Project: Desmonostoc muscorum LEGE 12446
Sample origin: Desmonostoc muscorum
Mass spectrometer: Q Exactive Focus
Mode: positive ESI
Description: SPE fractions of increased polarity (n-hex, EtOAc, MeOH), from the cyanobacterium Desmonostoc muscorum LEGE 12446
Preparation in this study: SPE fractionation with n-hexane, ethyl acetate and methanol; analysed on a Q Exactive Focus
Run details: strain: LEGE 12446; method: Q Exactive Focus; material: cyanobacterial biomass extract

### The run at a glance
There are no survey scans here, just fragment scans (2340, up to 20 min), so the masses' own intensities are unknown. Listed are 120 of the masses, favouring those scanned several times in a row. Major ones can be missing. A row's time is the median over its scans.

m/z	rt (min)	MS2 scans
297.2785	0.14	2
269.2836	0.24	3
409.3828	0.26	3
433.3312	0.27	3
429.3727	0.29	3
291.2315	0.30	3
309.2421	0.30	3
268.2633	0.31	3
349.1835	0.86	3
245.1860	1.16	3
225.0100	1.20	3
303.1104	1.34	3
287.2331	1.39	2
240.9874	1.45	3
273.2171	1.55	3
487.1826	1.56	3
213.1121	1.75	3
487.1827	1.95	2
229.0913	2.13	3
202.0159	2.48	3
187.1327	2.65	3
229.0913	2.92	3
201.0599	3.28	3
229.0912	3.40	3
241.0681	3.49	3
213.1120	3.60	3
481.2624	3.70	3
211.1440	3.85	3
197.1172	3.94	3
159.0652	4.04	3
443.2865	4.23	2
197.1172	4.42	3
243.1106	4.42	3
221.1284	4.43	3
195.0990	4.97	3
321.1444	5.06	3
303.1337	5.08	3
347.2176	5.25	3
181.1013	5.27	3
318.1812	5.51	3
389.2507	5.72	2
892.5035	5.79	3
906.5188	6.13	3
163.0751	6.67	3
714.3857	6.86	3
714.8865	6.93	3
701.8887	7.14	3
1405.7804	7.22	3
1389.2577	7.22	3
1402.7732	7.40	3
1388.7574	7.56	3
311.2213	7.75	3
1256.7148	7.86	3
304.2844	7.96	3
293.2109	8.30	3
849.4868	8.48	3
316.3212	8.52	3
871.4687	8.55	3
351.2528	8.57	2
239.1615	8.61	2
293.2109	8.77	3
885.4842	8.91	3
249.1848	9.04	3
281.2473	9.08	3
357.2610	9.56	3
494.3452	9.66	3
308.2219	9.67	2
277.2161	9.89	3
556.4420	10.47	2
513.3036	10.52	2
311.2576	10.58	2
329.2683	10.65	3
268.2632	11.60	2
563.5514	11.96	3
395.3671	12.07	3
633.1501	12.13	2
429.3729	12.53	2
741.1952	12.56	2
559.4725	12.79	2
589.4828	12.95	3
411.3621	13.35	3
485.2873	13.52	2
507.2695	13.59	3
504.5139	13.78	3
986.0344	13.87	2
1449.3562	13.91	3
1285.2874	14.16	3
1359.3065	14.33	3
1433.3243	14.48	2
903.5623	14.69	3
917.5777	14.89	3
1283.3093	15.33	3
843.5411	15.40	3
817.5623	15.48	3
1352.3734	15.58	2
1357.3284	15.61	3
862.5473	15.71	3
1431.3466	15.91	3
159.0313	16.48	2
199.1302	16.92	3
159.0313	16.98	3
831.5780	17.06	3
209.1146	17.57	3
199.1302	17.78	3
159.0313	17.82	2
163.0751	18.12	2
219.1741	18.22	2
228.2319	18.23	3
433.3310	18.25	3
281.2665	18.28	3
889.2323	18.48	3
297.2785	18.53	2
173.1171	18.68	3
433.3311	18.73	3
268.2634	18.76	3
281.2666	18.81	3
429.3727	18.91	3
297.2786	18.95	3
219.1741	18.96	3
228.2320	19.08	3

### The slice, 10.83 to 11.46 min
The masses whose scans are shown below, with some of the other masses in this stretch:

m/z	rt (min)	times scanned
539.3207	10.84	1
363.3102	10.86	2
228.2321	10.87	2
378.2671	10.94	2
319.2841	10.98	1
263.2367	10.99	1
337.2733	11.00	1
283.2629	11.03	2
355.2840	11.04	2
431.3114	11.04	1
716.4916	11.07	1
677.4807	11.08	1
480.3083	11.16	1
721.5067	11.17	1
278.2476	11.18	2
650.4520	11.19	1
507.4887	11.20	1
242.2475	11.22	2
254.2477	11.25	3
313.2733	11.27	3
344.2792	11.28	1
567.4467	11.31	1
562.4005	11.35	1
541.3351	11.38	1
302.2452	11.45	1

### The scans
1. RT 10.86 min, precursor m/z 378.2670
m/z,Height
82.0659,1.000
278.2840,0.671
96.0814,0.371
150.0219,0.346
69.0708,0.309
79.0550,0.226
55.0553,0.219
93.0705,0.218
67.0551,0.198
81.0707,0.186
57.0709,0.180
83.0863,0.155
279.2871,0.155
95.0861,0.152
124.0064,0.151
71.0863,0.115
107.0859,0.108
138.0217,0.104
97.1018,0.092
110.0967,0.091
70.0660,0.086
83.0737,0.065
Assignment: By mass alone: 110.0967 C7H12N+, 107.0859 C8H11+, 97.1018 C7H13+, 96.0814 C6H10N+, 95.0861 C7H11+, 93.0705 C7H9+, 83.0863 C6H11+, 82.0659 C5H8N+, 81.0707 C6H9+, 79.0550 C6H7+, 71.0863 C5H11+, 70.0660 C4H8N+, 69.0708 C5H9+, 67.0551 C5H7+. No confident formula. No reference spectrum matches.

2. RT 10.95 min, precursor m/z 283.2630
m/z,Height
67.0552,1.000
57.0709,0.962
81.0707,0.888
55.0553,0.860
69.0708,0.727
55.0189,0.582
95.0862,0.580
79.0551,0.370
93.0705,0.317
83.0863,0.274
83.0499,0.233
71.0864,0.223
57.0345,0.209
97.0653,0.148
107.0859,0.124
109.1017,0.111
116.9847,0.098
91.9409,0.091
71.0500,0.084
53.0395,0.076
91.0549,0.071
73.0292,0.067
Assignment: The ion is C18H35O2+. Class: Fatty Acyls.
Peak formulas, by exact mass: 109.1017: C8H13+ | 107.0859: C8H11+ | 97.0653: C6H9O+ | 95.0862: C7H11+ | 93.0705: C7H9+ | 91.0549: C7H7+ | 83.0863: C6H11+ | 83.0499: C5H7O+ | 81.0707: C6H9+ | 79.0551: C6H7+ | 73.0292: C3H5O2+ | 71.0864: C5H11+ | 71.0500: C4H7O+ | 69.0708: C5H9+ | 67.0552: C5H7+ | 57.0709: C4H9+ | 57.0345: C3H5O+ | 55.0553: C4H7+ | 55.0189: C3H3O+ | 53.0395: C4H5+

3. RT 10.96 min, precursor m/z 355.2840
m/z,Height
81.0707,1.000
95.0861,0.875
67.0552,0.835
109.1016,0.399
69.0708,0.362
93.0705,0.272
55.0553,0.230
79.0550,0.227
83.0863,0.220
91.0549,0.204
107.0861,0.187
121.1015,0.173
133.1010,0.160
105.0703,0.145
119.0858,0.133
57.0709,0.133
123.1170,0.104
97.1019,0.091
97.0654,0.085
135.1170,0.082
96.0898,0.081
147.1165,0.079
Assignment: C21H39O4+; most likely C21H38O4 as [M+H]+. No structure assigned.
Peak formulas, by exact mass: 135.1170: C10H15+ | 133.1010: C10H13+ | 123.1170: C9H15+ | 121.1015: C9H13+ | 119.0858: C9H11+ | 109.1016: C8H13+ | 107.0861: C8H11+ | 105.0703: C8H9+ | 97.1019: C7H13+ | 97.0654: C6H9O+ | 95.0861: C7H11+ | 93.0705: C7H9+ | 91.0549: C7H7+ | 83.0863: C6H11+ | 81.0707: C6H9+ | 79.0550: C6H7+ | 69.0708: C5H9+ | 67.0552: C5H7+ | 57.0709: C4H9+ | 55.0553: C4H7+

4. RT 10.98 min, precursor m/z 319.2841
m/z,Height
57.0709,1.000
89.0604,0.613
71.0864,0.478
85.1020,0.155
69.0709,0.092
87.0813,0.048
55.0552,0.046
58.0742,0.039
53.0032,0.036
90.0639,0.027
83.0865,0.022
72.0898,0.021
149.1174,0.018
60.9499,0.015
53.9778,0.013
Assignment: C18H38O4, seen as [M+H]+. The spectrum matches Triethylene Glycol Monododecyl Ether, CCCCCCCCCCCCOCCOCCOCCO (MSI level 2). The spectrum does not place double bonds or branches.
Peak formulas, by exact mass: 85.1020: C6H13+ | 71.0864: C5H11+ | 69.0709: C5H9+ | 57.0709: C4H9+

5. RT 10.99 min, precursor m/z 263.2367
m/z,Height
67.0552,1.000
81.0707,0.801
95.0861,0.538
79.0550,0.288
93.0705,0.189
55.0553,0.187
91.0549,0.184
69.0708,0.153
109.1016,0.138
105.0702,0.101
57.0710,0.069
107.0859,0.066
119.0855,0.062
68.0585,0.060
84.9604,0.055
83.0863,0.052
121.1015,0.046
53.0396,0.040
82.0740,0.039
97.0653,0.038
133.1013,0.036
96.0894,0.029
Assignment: The ion is C18H31O+. May be an in-source fragment.
Peak formulas, by exact mass: 121.1015: C9H13+ | 119.0855: C9H11+ | 109.1016: C8H13+ | 107.0859: C8H11+ | 105.0702: C8H9+ | 95.0861: C7H11+ | 93.0705: C7H9+ | 91.0549: C7H7+ | 83.0863: C6H11+ | 81.0707: C6H9+ | 79.0550: C6H7+ | 69.0708: C5H9+ | 67.0552: C5H7+ | 57.0710: C4H9+ | 55.0553: C4H7+

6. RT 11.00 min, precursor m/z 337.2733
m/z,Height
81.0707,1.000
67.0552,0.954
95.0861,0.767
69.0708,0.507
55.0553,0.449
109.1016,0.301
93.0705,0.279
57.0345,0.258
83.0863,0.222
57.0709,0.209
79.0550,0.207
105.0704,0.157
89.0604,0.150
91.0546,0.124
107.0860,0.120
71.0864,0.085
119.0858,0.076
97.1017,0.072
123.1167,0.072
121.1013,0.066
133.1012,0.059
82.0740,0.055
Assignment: Appears at about the same time as scan 3, and together they fit one molecule, C21H38O4, as [M+H]+ there and [M+H-H2O]+ here. Tentatively the lipid MG 18:2 (C21H38O4, [M+H-H2O]+).
Peak formulas, by exact mass: 133.1012: C10H13+ | 123.1167: C9H15+ | 121.1013: C9H13+ | 119.0858: C9H11+ | 109.1016: C8H13+ | 107.0860: C8H11+ | 105.0704: C8H9+ | 97.1017: C7H13+ | 95.0861: C7H11+ | 93.0705: C7H9+ | 91.0546: C7H7+ | 83.0863: C6H11+ | 81.0707: C6H9+ | 79.0550: C6H7+ | 71.0864: C5H11+ | 69.0708: C5H9+ | 67.0552: C5H7+ | 57.0709: C4H9+ | 57.0345: C3H5O+ | 55.0553: C4H7+

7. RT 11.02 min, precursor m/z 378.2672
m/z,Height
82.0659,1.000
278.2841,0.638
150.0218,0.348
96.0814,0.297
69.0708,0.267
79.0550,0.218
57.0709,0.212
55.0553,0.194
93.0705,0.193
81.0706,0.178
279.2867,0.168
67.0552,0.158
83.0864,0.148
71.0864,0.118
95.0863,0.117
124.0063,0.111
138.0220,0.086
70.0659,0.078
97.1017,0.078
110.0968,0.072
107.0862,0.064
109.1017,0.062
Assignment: By mass alone: 110.0968 C7H12N+, 109.1017 C8H13+, 107.0862 C8H11+, 97.1017 C7H13+, 96.0814 C6H10N+, 95.0863 C7H11+, 93.0705 C7H9+, 83.0864 C6H11+, 82.0659 C5H8N+, 81.0706 C6H9+, 79.0550 C6H7+, 71.0864 C5H11+, 70.0659 C4H8N+, 69.0708 C5H9+. No confident formula. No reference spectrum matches.

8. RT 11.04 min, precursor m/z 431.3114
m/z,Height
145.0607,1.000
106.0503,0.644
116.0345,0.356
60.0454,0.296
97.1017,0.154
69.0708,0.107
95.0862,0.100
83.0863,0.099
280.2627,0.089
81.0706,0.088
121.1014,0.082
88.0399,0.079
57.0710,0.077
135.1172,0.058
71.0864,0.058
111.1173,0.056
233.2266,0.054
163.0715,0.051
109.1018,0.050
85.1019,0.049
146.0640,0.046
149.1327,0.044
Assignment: C22H43N2O6+; most likely C22H42N2O6 as [M+H]+. No structure assigned.
Peak formulas, by exact mass: 163.0715: C5H11N2O4+ | 149.1327: C11H17+ | 145.0607: C5H9N2O3+ | 135.1172: C10H15+ | 121.1014: C9H13+ | 116.0345: C4H6NO3+ | 111.1173: C8H15+ | 109.1018: C8H13+ | 106.0503: C3H8NO3+ | 97.1017: C7H13+ | 95.0862: C7H11+ | 88.0399: C3H6NO2+ | 85.1019: C6H13+ | 83.0863: C6H11+ | 81.0706: C6H9+ | 71.0864: C5H11+ | 69.0708: C5H9+ | 60.0454: C2H6NO+ | 57.0710: C4H9+
Structure candidates for C22H42N2O6 [M+H]+, most likely first: N-3-hydroxy-13-methyl-hexadecanoyl glycyl-serine, CC(C)CCCCCCCCCCCC(O)CC(=O)NCC(=O)NC(CO)C(=O)O (10%) | something else (90%)

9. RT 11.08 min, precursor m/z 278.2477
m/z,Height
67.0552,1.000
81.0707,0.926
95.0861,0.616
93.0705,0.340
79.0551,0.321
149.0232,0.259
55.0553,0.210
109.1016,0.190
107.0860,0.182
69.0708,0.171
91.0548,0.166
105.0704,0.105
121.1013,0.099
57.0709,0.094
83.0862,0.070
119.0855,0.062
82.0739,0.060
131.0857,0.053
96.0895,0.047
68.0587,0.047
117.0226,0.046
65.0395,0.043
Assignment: The ion is C18H32NO+.
Peak formulas, by exact mass: 131.0857: C10H11+ | 121.1013: C9H13+ | 119.0855: C9H11+ | 109.1016: C8H13+ | 107.0860: C8H11+ | 105.0704: C8H9+ | 95.0861: C7H11+ | 93.0705: C7H9+ | 91.0548: C7H7+ | 83.0862: C6H11+ | 81.0707: C6H9+ | 79.0551: C6H7+ | 69.0708: C5H9+ | 67.0552: C5H7+ | 65.0395: C5H5+ | 57.0709: C4H9+ | 55.0553: C4H7+

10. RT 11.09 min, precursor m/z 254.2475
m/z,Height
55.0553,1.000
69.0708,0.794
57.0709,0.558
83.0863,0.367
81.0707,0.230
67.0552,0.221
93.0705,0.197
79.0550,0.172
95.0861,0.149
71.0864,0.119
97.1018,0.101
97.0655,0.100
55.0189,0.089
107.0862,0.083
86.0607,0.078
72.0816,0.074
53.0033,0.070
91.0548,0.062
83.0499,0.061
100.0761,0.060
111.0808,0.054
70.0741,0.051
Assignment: The ion is C16H32NO+.
Peak formulas, by exact mass: 111.0808: C7H11O+ | 107.0862: C8H11+ | 100.0761: C5H10NO+ | 97.1018: C7H13+ | 97.0655: C6H9O+ | 95.0861: C7H11+ | 93.0705: C7H9+ | 91.0548: C7H7+ | 86.0607: C4H8NO+ | 83.0863: C6H11+ | 83.0499: C5H7O+ | 81.0707: C6H9+ | 79.0550: C6H7+ | 72.0816: C4H10N+ | 71.0864: C5H11+ | 69.0708: C5H9+ | 67.0552: C5H7+ | 57.0709: C4H9+ | 55.0553: C4H7+ | 55.0189: C3H3O+ | 53.0033: C3HO+

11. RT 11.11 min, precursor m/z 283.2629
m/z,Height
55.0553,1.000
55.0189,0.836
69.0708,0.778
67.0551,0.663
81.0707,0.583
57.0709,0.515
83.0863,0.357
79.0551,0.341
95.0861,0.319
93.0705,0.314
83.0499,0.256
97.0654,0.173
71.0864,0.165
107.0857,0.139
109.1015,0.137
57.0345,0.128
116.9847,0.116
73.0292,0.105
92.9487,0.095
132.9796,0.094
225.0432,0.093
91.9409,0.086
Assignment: The ion is C18H35O2+. Class: Fatty Acyls.
Peak formulas, by exact mass: 109.1015: C8H13+ | 107.0857: C8H11+ | 97.0654: C6H9O+ | 95.0861: C7H11+ | 93.0705: C7H9+ | 83.0863: C6H11+ | 83.0499: C5H7O+ | 81.0707: C6H9+ | 79.0551: C6H7+ | 73.0292: C3H5O2+ | 71.0864: C5H11+ | 69.0708: C5H9+ | 67.0551: C5H7+ | 57.0709: C4H9+ | 57.0345: C3H5O+ | 55.0553: C4H7+ | 55.0189: C3H3O+

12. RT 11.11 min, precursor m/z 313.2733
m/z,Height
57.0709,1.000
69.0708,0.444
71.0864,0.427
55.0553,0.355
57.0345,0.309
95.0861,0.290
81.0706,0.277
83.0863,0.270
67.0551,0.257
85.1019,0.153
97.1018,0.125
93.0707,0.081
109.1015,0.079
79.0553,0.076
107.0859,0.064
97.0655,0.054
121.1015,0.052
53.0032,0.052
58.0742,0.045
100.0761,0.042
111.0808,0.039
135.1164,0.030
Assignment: Tentatively the lipid MG 16:0 (C19H38O4, [M+H-H2O]+).
Peak formulas, by exact mass: 121.1015: C9H13+ | 109.1015: C8H13+ | 107.0859: C8H11+ | 97.1018: C7H13+ | 97.0655: C6H9O+ | 95.0861: C7H11+ | 93.0707: C7H9+ | 85.1019: C6H13+ | 83.0863: C6H11+ | 81.0706: C6H9+ | 79.0553: C6H7+ | 71.0864: C5H11+ | 69.0708: C5H9+ | 67.0551: C5H7+ | 57.0709: C4H9+ | 57.0345: C3H5O+ | 55.0553: C4H7+ | 53.0032: C3HO+

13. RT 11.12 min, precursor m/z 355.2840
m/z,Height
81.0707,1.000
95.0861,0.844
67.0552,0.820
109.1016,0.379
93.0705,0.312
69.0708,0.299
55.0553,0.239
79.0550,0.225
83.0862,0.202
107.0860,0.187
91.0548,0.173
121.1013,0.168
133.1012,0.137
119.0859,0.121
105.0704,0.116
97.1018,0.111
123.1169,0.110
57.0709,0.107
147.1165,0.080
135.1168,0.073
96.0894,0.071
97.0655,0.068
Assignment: Appears at about the same time as scan 6, and the two masses fit one molecule, C21H38O4, as [M+H-H2O]+ there and [M+H]+ here. The ion is then C21H39O4+.
Peak formulas, by exact mass: 135.1168: C10H15+ | 133.1012: C10H13+ | 123.1169: C9H15+ | 121.1013: C9H13+ | 119.0859: C9H11+ | 109.1016: C8H13+ | 107.0860: C8H11+ | 105.0704: C8H9+ | 97.1018: C7H13+ | 97.0655: C6H9O+ | 95.0861: C7H11+ | 93.0705: C7H9+ | 91.0548: C7H7+ | 83.0862: C6H11+ | 81.0707: C6H9+ | 79.0550: C6H7+ | 69.0708: C5H9+ | 67.0552: C5H7+ | 57.0709: C4H9+ | 55.0553: C4H7+

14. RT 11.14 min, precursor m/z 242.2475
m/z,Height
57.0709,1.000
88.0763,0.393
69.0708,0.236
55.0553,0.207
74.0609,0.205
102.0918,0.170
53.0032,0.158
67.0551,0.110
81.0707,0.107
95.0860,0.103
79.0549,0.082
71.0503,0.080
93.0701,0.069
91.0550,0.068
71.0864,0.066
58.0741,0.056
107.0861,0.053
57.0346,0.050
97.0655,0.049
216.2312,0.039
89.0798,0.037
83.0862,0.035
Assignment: [M+H]+ of C15H31NO; a weak lead is Pentadecanamide, CCCCCCCCCCCCCCC(N)=O or something close to it. Class: Fatty Acyls.
Peak formulas, by exact mass: 107.0861: C8H11+ | 102.0918: C5H12NO+ | 97.0655: C6H9O+ | 95.0860: C7H11+ | 93.0701: C7H9+ | 88.0763: C4H10NO+ | 81.0707: C6H9+ | 79.0549: C6H7+ | 74.0609: C3H8NO+ | 71.0864: C5H11+ | 71.0503: C4H7O+ | 69.0708: C5H9+ | 67.0551: C5H7+ | 57.0709: C4H9+ | 57.0346: C3H5O+ | 55.0553: C4H7+
Structure candidates for C15H31NO [M+H]+, most likely first: Pentadecanamide, CCCCCCCCCCCCCCC(N)=O (28%) | something else (72%)

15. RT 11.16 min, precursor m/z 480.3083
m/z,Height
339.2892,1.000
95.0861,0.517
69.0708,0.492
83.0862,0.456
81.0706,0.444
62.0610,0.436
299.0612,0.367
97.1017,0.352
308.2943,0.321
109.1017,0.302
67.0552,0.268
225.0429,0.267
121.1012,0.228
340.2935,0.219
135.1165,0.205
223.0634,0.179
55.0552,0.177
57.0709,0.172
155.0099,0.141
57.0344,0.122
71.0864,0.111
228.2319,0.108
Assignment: Level 3: LPE 18:1 | C23H46NO7P | [M+H]+.
Peak formulas, by exact mass: 121.1012: C9H13+ | 109.1017: C8H13+ | 97.1017: C7H13+ | 95.0861: C7H11+ | 83.0862: C6H11+ | 81.0706: C6H9+ | 71.0864: C5H11+ | 69.0708: C5H9+ | 67.0552: C5H7+ | 62.0610: C2H8NO+ | 57.0709: C4H9+ | 57.0344: C3H5O+ | 55.0552: C4H7+

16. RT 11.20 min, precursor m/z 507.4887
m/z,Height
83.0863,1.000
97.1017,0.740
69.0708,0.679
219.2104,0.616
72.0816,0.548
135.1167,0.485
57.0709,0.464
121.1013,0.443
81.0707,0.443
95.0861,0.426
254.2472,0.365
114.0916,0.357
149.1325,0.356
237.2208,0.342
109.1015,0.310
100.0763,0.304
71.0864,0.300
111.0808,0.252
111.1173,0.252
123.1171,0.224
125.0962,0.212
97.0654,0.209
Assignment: The ion is C32H63N2O2+.
Peak formulas, by exact mass: 149.1325: C11H17+ | 135.1167: C10H15+ | 125.0962: C8H13O+ | 123.1171: C9H15+ | 121.1013: C9H13+ | 114.0916: C6H12NO+ | 111.1173: C8H15+ | 111.0808: C7H11O+ | 109.1015: C8H13+ | 100.0763: C5H10NO+ | 97.1017: C7H13+ | 97.0654: C6H9O+ | 95.0861: C7H11+ | 83.0863: C6H11+ | 81.0707: C6H9+ | 72.0816: C4H10N+ | 71.0864: C5H11+ | 69.0708: C5H9+ | 57.0709: C4H9+

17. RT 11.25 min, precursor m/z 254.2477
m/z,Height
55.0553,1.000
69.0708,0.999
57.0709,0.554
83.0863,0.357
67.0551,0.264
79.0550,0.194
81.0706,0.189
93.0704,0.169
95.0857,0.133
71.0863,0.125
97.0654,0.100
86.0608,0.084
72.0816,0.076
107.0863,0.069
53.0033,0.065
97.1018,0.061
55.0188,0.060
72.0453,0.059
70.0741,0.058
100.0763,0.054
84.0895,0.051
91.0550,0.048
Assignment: The ion is C16H32NO+.
Peak formulas, by exact mass: 107.0863: C8H11+ | 100.0763: C5H10NO+ | 97.1018: C7H13+ | 97.0654: C6H9O+ | 95.0857: C7H11+ | 93.0704: C7H9+ | 91.0550: C7H7+ | 86.0608: C4H8NO+ | 83.0863: C6H11+ | 81.0706: C6H9+ | 79.0550: C6H7+ | 72.0816: C4H10N+ | 72.0453: C3H6NO+ | 71.0863: C5H11+ | 69.0708: C5H9+ | 67.0551: C5H7+ | 57.0709: C4H9+ | 55.0553: C4H7+ | 55.0188: C3H3O+ | 53.0033: C3HO+

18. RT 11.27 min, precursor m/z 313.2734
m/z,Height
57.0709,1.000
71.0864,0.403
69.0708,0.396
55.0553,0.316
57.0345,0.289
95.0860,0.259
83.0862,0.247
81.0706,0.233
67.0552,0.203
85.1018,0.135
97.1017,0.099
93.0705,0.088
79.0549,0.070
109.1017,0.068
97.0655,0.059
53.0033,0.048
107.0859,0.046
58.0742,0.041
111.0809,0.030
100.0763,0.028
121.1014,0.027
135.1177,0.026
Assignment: Tentatively the lipid MG 16:0 (C19H38O4, [M+H-H2O]+).
Peak formulas, by exact mass: 109.1017: C8H13+ | 107.0859: C8H11+ | 97.1017: C7H13+ | 97.0655: C6H9O+ | 95.0860: C7H11+ | 93.0705: C7H9+ | 85.1018: C6H13+ | 83.0862: C6H11+ | 81.0706: C6H9+ | 79.0549: C6H7+ | 71.0864: C5H11+ | 69.0708: C5H9+ | 67.0552: C5H7+ | 57.0709: C4H9+ | 57.0345: C3H5O+ | 55.0553: C4H7+ | 53.0033: C3HO+

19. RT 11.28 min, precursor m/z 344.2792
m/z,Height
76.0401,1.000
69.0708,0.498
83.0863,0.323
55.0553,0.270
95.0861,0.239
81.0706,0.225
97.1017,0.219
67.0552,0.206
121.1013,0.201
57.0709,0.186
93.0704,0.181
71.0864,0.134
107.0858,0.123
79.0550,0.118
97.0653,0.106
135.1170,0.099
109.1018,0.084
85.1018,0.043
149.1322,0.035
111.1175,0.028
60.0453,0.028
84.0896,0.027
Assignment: The ion is C19H38NO4+. Class: Carboxylic acids and derivatives.
Peak formulas, by exact mass: 135.1170: C10H15+ | 121.1013: C9H13+ | 109.1018: C8H13+ | 107.0858: C8H11+ | 97.1017: C7H13+ | 97.0653: C6H9O+ | 95.0861: C7H11+ | 93.0704: C7H9+ | 85.1018: C6H13+ | 83.0863: C6H11+ | 81.0706: C6H9+ | 79.0550: C6H7+ | 76.0401: C2H6NO2+ | 71.0864: C5H11+ | 69.0708: C5H9+ | 67.0552: C5H7+ | 57.0709: C4H9+ | 55.0553: C4H7+

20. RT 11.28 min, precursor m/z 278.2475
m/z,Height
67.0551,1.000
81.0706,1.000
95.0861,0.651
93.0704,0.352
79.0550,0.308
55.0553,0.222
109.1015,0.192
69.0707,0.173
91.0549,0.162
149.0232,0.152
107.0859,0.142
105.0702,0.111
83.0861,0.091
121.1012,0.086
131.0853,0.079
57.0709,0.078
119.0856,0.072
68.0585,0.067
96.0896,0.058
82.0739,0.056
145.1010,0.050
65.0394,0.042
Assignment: The ion is C18H32NO+.
Peak formulas, by exact mass: 145.1010: C11H13+ | 121.1012: C9H13+ | 119.0856: C9H11+ | 109.1015: C8H13+ | 107.0859: C8H11+ | 105.0702: C8H9+ | 95.0861: C7H11+ | 93.0704: C7H9+ | 91.0549: C7H7+ | 83.0861: C6H11+ | 81.0706: C6H9+ | 79.0550: C6H7+ | 69.0707: C5H9+ | 67.0551: C5H7+ | 65.0394: C5H5+ | 57.0709: C4H9+ | 55.0553: C4H7+

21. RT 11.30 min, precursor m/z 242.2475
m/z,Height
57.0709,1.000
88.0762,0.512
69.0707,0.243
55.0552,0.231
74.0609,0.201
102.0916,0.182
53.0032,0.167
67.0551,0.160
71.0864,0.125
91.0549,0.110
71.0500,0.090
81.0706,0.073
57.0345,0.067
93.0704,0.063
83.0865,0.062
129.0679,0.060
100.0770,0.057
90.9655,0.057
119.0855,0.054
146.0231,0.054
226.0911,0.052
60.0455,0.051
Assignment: [M+H]+ of C15H31NO; a weak lead is Pentadecanamide, CCCCCCCCCCCCCCC(N)=O or something close to it. Class: Fatty Acyls.
Peak formulas, by exact mass: 102.0916: C5H12NO+ | 100.0770: C5H10NO+ | 93.0704: C7H9+ | 88.0762: C4H10NO+ | 83.0865: C6H11+ | 81.0706: C6H9+ | 74.0609: C3H8NO+ | 71.0864: C5H11+ | 71.0500: C4H7O+ | 69.0707: C5H9+ | 67.0551: C5H7+ | 60.0455: C2H6NO+ | 57.0709: C4H9+ | 57.0345: C3H5O+ | 55.0552: C4H7+
Structure candidates for C15H31NO [M+H]+, most likely first: Pentadecanamide, CCCCCCCCCCCCCCC(N)=O (28%) | something else (72%)

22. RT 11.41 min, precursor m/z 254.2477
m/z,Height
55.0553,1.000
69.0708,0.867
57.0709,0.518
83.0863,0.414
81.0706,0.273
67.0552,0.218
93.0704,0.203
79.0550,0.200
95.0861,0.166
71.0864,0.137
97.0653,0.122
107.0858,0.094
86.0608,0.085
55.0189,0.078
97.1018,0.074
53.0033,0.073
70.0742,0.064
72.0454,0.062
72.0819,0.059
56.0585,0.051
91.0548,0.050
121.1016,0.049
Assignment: The ion is C16H32NO+.
Peak formulas, by exact mass: 121.1016: C9H13+ | 107.0858: C8H11+ | 97.1018: C7H13+ | 97.0653: C6H9O+ | 95.0861: C7H11+ | 93.0704: C7H9+ | 91.0548: C7H7+ | 86.0608: C4H8NO+ | 83.0863: C6H11+ | 81.0706: C6H9+ | 79.0550: C6H7+ | 72.0819: C4H10N+ | 72.0454: C3H6NO+ | 71.0864: C5H11+ | 69.0708: C5H9+ | 67.0552: C5H7+ | 57.0709: C4H9+ | 55.0553: C4H7+ | 55.0189: C3H3O+ | 53.0033: C3HO+

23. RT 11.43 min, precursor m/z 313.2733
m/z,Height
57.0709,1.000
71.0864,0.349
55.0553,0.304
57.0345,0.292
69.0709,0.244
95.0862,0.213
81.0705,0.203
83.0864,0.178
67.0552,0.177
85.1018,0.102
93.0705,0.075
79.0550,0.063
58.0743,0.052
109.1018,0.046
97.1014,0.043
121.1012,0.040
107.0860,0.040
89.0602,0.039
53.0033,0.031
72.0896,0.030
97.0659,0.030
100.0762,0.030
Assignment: Likely the lipid MG 16:0 (C19H38O4, [M+H-H2O]+).
Peak formulas, by exact mass: 109.1018: C8H13+ | 97.1014: C7H13+ | 95.0862: C7H11+ | 93.0705: C7H9+ | 85.1018: C6H13+ | 83.0864: C6H11+ | 81.0705: C6H9+ | 79.0550: C6H7+ | 71.0864: C5H11+ | 69.0709: C5H9+ | 67.0552: C5H7+ | 57.0709: C4H9+ | 57.0345: C3H5O+ | 55.0553: C4H7+

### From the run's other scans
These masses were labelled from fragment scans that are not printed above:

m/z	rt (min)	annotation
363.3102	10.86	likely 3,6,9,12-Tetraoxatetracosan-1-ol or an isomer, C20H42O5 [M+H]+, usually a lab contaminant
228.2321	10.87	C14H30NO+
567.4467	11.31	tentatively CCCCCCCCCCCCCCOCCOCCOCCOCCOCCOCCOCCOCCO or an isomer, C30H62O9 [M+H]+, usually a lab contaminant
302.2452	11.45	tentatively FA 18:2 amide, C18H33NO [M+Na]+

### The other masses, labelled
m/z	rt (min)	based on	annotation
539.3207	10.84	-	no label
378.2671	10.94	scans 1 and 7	no label
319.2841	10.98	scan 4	putatively Triethylene Glycol Monododecyl Ether or an isomer, C18H38O4 [M+H]+, usually a lab contaminant
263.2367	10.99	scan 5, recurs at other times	C18H31O+ (perhaps background, or a peak's tail)
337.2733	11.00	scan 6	tentatively MG 18:2, C21H38O4 [M+H-H2O]+
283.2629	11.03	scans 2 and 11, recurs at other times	C18H35O2+ (perhaps background, or a peak's tail)
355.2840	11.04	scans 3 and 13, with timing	probably [M+H]+ of the molecule that gives 337.2733 (tentatively MG 18:2)
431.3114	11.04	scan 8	probably C22H42N2O6 [M+H]+
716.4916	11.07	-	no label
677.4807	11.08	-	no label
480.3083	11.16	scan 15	LPE 18:1, C23H46NO7P [M+H]+
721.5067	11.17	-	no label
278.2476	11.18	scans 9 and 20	C18H32NO+
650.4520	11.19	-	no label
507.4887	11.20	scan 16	C32H63N2O2+
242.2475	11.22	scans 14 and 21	tentatively Pentadecanamide or an isomer, C15H31NO [M+H]+
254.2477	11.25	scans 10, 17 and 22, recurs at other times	C16H32NO+ (perhaps background, or a peak's tail)
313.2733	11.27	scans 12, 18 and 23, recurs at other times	likely MG 16:0, C19H38O4 [M+H-H2O]+ (perhaps background, or a peak's tail)
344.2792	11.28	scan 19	C19H38NO4+
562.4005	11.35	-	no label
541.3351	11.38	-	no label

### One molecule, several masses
- At 11.00 min, 2 masses probably come from one molecule, tentatively MG 18:2 (C21H38O4): 337.2733 [M+H-H2O]+ and 355.2840 [M+H]+.